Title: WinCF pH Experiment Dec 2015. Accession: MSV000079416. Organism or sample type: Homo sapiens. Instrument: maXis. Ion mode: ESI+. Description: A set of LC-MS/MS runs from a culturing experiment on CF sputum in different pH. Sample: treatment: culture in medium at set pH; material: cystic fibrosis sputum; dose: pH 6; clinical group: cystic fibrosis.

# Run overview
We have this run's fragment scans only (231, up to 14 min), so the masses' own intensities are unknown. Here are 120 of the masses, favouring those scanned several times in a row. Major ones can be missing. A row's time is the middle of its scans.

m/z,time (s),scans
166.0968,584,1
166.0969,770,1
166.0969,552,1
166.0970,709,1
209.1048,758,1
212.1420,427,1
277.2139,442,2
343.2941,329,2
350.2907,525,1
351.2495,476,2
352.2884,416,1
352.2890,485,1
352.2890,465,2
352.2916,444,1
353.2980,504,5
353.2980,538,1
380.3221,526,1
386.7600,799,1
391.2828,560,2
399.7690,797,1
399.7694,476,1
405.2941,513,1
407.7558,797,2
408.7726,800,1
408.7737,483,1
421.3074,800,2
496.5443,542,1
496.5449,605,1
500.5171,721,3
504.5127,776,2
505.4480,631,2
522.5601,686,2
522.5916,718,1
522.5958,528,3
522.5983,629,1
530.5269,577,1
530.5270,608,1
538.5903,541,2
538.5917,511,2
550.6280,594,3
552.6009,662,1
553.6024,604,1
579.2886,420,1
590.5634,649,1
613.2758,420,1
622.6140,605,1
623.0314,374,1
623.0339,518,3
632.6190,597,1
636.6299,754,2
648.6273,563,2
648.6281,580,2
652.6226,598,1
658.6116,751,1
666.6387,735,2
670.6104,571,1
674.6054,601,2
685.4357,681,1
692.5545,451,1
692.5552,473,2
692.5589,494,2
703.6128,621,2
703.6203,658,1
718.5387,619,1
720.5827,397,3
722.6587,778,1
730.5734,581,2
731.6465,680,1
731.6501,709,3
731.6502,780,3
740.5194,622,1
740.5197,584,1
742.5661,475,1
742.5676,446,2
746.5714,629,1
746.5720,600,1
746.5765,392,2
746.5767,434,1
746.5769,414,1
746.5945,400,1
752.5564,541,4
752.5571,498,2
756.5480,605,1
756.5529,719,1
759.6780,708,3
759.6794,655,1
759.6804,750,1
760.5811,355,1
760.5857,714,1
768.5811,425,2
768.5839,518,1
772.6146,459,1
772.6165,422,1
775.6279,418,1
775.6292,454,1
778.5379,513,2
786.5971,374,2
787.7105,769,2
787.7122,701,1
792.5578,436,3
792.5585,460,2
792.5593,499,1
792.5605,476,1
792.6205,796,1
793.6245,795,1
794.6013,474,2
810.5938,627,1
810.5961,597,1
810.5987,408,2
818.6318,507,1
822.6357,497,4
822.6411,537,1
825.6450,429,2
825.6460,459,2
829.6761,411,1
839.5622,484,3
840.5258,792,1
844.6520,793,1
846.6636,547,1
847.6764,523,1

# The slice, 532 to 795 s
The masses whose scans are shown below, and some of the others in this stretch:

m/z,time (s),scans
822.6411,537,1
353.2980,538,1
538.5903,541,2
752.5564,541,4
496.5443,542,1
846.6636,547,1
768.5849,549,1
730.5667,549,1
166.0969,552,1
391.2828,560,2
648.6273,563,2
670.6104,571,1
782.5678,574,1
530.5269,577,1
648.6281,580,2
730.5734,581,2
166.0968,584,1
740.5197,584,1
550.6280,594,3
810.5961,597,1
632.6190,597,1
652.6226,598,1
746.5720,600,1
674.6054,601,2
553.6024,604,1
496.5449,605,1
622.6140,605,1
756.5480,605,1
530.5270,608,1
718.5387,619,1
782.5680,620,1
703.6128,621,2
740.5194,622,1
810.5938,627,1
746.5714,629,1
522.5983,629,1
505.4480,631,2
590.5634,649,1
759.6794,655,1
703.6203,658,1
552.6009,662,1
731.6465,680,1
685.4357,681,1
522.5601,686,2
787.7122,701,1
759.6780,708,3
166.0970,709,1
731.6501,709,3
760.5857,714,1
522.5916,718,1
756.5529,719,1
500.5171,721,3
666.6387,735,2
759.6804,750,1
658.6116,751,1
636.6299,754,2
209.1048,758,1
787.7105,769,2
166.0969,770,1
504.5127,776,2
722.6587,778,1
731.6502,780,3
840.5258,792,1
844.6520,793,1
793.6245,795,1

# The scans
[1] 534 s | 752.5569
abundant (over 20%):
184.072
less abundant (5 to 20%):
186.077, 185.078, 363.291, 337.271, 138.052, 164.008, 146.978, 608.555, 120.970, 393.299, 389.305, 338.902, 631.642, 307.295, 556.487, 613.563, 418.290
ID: Best ion formula, uncertain: C43H79NO7P+. Confidence 0.74. Likely class: Glycerophospholipids.
Assigned peaks: 337.271: C21H37O3+; 389.305: C25H41O3+; 393.299: C24H41O4+; 608.555: C38H74NO4+

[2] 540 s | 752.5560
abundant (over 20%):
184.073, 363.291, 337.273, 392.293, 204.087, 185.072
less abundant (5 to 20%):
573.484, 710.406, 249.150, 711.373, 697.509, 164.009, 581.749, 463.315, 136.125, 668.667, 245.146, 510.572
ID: Best ion formula, uncertain: C43H79NO7P+. Confidence 0.74. Likely class: Glycerophospholipids.
Assigned peaks: 164.009: C4H7NO4P+; 249.150: C18H19N+•; 337.273: C21H37O3+; 463.315: C24H48O6P+; 573.484: C37H65O4+; 697.509: C40H74O7P+ (C3H5N lost)

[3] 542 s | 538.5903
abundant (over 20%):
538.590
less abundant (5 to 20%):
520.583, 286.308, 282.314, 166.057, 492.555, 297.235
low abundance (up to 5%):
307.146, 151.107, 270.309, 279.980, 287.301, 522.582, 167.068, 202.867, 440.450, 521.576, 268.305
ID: Best ion formula, uncertain: C36H76NO+.

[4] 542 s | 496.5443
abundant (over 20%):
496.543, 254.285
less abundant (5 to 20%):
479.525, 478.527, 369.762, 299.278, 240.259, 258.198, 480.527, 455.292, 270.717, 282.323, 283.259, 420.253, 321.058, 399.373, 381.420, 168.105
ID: Best ion formula, uncertain: C33H70NO+.

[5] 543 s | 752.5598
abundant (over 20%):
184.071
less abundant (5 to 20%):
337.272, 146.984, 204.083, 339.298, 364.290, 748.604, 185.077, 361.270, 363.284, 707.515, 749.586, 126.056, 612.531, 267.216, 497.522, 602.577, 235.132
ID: Ion C43H79NO7P+, likely [M+H]+ of C43H78NO7P; structure open. Confidence 0.72. Likely class: Glycerophospholipids. This scan alone may not settle the call.
Assigned peaks: 126.056: C6H8NO2+; 146.984: C4H4O4P+; 235.132: C14H19O3+; 337.272: C21H37O3+; 361.270: C23H37O3+; 612.531: C40H70NO3+

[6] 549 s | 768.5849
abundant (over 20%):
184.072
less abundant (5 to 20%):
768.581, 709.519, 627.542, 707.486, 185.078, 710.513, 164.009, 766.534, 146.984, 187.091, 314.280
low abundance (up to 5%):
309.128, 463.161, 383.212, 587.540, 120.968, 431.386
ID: Best ion formula, uncertain: C44H83NO7P+. Confidence 0.80. Likely class: Glycerophospholipids.
Assigned peaks: 120.968: C2H2O4P+; 146.984: C4H4O4P+; 431.386: C29H51O2+; 627.542: C38H76O4P+; 709.519: C41H74O7P+ (C3H9N lost); 710.513: C40H73NO7P+ (C4H10 lost); 768.581: precursor

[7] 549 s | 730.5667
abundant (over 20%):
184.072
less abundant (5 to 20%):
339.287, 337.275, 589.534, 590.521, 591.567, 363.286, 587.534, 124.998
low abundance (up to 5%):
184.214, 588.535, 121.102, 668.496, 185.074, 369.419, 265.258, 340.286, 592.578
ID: Best ion formula, uncertain: C41H81NO7P+. Confidence 0.57.
Assigned peaks: 121.102: C9H13+; 339.287: C21H39O3+; 363.286: C23H39O3+; 587.534: C39H71O3+; 588.535: C38H70NO3+; 590.521: C34H73NO4P+; 591.567: C39H75O3+; 668.496: C38H71NO6P+

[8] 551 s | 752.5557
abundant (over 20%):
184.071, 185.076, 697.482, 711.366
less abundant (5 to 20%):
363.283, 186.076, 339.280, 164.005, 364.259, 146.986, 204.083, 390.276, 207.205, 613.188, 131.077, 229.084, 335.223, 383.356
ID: Best ion formula, uncertain: C43H79NO7P+. Confidence 0.74. Likely class: Glycerophospholipids.
Assigned peaks: 335.223: C23H29NO+•; 383.356: C27H45N+•

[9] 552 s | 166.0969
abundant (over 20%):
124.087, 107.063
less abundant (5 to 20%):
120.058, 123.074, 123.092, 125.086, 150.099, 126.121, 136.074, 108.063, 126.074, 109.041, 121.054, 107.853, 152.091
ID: Best ion formula, uncertain: C8H12N3O+. This scan alone may not settle the call. Confidence 0.71.
Assigned peaks: 123.092: C7H11N2+ (HNCO lost); 124.087: C6H10N3+ (C2H2O lost)

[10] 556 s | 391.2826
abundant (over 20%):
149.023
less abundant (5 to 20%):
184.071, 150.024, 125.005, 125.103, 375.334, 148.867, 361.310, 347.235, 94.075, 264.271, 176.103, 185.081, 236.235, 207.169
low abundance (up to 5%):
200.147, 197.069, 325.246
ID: [M+H]+ of C24H38O4; a weak lead is Dioctyl Phthalate, CCCCCCCCOC(=O)c1ccccc1C(=O)OCCCCCCCC or something close to it. Confidence 0.52. Likely class: Benzene and substituted derivatives.
Assigned peaks: 149.023: C8H5O3+; 185.081: C9H13O4+
Candidates for C24H38O4 [M+H]+, with the chance of each: Dioctyl Phthalate, CCCCCCCCOC(=O)c1ccccc1C(=O)OCCCCCCCC 0.07; 2-hexadecoxycarbonylbenzoic acid, CCCCCCCCCCCCCCCCOC(=O)c1ccccc1C(=O)O 0.04; none of these 0.89

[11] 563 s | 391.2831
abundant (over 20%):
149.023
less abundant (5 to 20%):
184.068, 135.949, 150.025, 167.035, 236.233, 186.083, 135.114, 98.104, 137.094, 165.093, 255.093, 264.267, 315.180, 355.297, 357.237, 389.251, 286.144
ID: Ion C24H39O4+, likely [M+H]+ of C24H38O4; structure open. Confidence 0.90. Likely class: Benzene and substituted derivatives.
Assigned peaks: 149.023: C8H5O3+

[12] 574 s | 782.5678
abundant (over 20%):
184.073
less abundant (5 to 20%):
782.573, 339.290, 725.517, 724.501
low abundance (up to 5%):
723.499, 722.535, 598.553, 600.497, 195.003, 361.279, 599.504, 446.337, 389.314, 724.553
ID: Likely the lipid PC 36:4 (C44H80NO8P, [M+H]+). Confidence 0.81.
Assigned peaks: 195.003: C5H8O6P+; 339.290: C21H39O3+; 598.553: C40H72NO2+; 600.497: C38H66NO4+; 782.573: precursor

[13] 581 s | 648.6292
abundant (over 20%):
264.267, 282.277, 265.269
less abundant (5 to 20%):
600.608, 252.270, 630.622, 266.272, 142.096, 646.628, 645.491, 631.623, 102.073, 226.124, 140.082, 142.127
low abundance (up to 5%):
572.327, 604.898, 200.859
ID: Best ion formula, uncertain: C42H82NO3+. Confidence 0.78. Likely class: Sphingolipids.
Assigned peaks: 264.267: C18H34N+; 282.277: C18H36NO+; 600.608: C41H78NO+ (CH4O2 lost)

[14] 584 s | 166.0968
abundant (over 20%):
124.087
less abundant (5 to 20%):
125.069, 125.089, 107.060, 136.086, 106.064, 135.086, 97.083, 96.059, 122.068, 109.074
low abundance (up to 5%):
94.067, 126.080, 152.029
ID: Ion C8H12N3O+, likely [M+H]+ of C8H11N3O; structure open. This scan alone may not settle the call. Confidence 0.87.
Assigned peaks: 106.064: C7H8N+ (CH4N2O lost); 107.060: C6H7N2+ (C2H5NO lost); 124.087: C6H10N3+ (C2H2O lost); 136.086: C7H10N3+ (CH2O lost)
Candidates for C8H11N3O [M+H]+, with the chance of each: N-(4,6-dimethylpyrimidin-2-yl)acetamide, CC(=O)Nc1nc(C)cc(C)n1 0.15; none of these 0.85

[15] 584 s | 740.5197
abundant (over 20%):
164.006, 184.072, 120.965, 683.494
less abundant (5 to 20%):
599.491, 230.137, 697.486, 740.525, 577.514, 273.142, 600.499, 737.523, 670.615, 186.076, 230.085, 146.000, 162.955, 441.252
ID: Best ion formula, uncertain: C41H75NO8P+. This scan alone may not settle the call.

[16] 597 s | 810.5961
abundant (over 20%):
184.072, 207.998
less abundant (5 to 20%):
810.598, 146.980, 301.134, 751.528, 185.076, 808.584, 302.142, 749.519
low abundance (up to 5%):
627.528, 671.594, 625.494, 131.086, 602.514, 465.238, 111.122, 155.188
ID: Ion C46H85NO8P+, likely [M+H]+ of C46H84NO8P; structure open. Confidence 0.92. Likely class: Glycerophospholipids.
Assigned peaks: 625.494: C37H70O5P+; 671.594: C44H79O4+; 751.528: C43H76O8P+ (C3H9N lost); 810.598: precursor

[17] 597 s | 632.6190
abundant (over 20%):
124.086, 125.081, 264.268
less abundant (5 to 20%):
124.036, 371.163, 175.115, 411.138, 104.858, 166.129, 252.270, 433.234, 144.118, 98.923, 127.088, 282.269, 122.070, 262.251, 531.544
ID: Small ions: 124.086 C6H10N3+, 122.070 C6H8N3+.

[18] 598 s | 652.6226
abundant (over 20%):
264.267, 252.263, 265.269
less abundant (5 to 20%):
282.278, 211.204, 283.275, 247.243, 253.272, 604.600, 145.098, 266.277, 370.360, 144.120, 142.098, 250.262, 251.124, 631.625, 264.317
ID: Likely the lipid Cer 41:1;O3 (C41H81NO4, [M+H]+). Confidence 0.74.
Assigned peaks: 211.204: C14H27O+; 264.267: C18H34N+; 282.278: C18H36NO+; 604.600: C40H78NO2+ (CH4O2 lost)

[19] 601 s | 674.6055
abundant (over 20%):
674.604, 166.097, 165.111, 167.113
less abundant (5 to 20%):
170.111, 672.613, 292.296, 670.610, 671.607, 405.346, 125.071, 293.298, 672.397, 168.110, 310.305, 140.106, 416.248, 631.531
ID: Elutes with scan 18, and together they fit one molecule, C41H81NO4, as [M+H]+ there and [M+Na]+ here. So this ion is probably C41H81NNaO4+.

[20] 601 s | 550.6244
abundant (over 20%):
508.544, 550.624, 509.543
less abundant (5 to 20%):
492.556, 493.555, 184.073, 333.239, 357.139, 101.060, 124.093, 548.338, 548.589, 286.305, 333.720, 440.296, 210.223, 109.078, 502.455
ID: Best ion formula, uncertain: C38H80N+. Some main peaks are unassigned, so the spectrum may be mixed.

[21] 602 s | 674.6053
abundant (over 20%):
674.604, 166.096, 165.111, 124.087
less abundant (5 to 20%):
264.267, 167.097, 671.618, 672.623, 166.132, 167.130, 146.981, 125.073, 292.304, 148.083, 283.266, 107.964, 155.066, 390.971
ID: Elutes with scan 18, and the two masses fit one molecule, C41H81NO4, as [M+H]+ there and [M+Na]+ here. Going by this scan only: No confident match or formula.

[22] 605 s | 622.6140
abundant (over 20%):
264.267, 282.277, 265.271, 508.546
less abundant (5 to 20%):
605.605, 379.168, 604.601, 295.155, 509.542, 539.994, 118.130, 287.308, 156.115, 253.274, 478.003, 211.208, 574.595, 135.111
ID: Ion C40H80NO3+, likely [M+H]+ of C40H79NO3; structure open. Confidence 0.73. Likely class: Sphingolipids. This scan alone may not settle the call.
Assigned peaks: 264.267: C18H34N+; 282.277: C18H36NO+; 508.546: C34H70NO+; 604.601: C40H78NO2+ (H2O lost)

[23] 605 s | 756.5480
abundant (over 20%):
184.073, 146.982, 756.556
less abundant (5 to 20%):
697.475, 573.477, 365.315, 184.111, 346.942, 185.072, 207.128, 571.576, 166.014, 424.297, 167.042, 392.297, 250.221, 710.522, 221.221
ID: Likely the lipid PC 34:3 (C42H78NO8P, [M+H]+). Confidence 0.74.
Assigned peaks: 166.014: C7H4NO4+; 184.111: C13H14N+; 365.315: C20H46O3P+; 424.297: C24H43NO3P+; 571.576: C40H75O+; 697.475: C39H70O8P+ (C3H9N lost); 756.556: precursor

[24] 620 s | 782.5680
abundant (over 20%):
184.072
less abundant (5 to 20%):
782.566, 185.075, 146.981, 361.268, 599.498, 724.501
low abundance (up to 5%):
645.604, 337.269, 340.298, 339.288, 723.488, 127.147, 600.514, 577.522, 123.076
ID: Likely the lipid PC 36:4 (C44H80NO8P, [M+H]+). Confidence 0.74.
Assigned peaks: 599.498: C39H67O4+; 782.566: precursor

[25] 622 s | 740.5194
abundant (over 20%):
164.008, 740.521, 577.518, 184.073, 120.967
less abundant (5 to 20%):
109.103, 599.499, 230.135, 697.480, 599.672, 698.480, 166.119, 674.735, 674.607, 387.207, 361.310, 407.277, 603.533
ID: Best ion formula, uncertain: C41H75NO8P+. This scan alone may not settle the call.

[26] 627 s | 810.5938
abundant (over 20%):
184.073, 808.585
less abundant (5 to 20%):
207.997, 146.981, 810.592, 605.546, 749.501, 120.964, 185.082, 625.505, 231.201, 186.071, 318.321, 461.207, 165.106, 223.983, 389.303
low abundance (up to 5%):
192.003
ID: Likely the lipid PC 38:4 (C46H84NO8P, [M+H]+). Confidence 0.75.
Assigned peaks: 389.303: C25H41O3+; 605.546: C39H73O4+

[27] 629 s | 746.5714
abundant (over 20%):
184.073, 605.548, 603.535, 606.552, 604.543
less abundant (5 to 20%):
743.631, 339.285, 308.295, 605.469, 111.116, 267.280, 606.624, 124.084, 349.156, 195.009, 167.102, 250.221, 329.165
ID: Small ions: 111.116 C8H15+.

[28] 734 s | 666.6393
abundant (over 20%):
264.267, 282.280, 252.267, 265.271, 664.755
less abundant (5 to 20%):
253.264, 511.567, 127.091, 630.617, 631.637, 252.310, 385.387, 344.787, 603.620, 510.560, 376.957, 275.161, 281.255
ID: Best ion formula, uncertain: C42H84NO4+. This scan alone may not settle the call. Some main peaks are unassigned, so the spectrum may be mixed.

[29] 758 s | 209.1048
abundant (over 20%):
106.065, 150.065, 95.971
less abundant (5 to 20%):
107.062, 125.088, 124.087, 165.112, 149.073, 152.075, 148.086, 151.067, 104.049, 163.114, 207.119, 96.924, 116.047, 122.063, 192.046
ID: Small ions: 106.065 C7H8N+, 104.049 C7H6N+.

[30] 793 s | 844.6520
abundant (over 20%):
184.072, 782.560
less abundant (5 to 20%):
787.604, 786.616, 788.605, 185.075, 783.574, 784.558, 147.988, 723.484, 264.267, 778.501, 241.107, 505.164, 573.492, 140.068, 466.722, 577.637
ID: Best ion formula, uncertain: C51H91NO6P+.
Assigned peaks: 264.267: C18H34N+; 786.616: C48H85NO5P+ (C3H6O lost)

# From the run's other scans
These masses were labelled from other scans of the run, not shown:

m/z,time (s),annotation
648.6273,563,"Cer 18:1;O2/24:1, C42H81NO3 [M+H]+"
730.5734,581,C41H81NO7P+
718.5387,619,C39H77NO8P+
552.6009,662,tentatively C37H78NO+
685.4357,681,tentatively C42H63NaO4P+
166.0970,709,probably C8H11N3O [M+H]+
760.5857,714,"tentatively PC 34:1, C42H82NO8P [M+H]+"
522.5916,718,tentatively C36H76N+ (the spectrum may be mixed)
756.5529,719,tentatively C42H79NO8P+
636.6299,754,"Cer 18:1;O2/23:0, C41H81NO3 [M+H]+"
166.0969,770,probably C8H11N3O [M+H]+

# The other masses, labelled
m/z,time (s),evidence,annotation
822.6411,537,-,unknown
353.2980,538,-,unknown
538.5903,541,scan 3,tentatively C36H76NO+
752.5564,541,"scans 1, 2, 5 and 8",probably C43H78NO7P [M+H]+
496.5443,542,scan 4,tentatively C33H70NO+
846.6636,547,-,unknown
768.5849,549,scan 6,tentatively C44H83NO7P+
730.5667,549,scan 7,tentatively C41H81NO7P+
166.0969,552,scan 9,tentatively C8H12N3O+
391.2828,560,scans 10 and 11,"tentatively Dioctyl Phthalate or an isomer, C24H38O4 [M+H]+, usually a lab contaminant"
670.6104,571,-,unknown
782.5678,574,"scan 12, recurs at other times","likely PC 36:4, C44H80NO8P [M+H]+ (perhaps background, or a peak's tail)"
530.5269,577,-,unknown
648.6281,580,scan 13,tentatively C42H82NO3+
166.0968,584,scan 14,probably C8H11N3O [M+H]+
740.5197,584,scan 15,tentatively C41H75NO8P+
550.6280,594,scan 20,tentatively C38H80N+ (the spectrum may be mixed)
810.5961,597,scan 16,probably C46H84NO8P [M+H]+
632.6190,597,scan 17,unknown
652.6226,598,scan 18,"likely Cer 41:1;O3, C41H81NO4 [M+H]+"
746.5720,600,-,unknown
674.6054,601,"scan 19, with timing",probably [M+Na]+ of the molecule that gives 652.6226 (likely Cer 41:1;O3)
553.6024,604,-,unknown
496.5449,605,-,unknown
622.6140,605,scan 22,probably C40H79NO3 [M+H]+
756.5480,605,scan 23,"likely PC 34:3, C42H78NO8P [M+H]+"
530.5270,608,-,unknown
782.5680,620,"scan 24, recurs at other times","likely PC 36:4, C44H80NO8P [M+H]+ (perhaps background, or a peak's tail)"
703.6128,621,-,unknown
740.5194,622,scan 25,tentatively C41H75NO8P+
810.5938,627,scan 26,"likely PC 38:4, C46H84NO8P [M+H]+"
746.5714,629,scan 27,unknown
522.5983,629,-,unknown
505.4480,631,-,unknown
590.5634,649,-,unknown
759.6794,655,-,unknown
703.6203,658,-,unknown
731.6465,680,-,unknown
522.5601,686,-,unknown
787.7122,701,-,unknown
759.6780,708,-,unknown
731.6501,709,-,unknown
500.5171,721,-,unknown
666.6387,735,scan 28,tentatively C42H84NO4+ (the spectrum may be mixed)
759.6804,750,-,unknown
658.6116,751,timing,probably [M+Na]+ of the molecule that gives 636.6299 (Cer 18:1;O2/23:0)
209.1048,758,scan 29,unknown
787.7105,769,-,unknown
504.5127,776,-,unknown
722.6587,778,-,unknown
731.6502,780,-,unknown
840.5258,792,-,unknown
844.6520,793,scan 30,tentatively C51H91NO6P+
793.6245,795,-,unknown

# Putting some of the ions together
- At 598 s, 2 masses probably come from one molecule, likely Cer 41:1;O3 (C41H81NO4): 652.6226 [M+H]+ and 674.6054 [M+Na]+.
- At 754 s, 2 masses probably come from one molecule, Cer 18:1;O2/23:0 (C41H81NO3): 636.6299 [M+H]+ and 658.6116 [M+Na]+.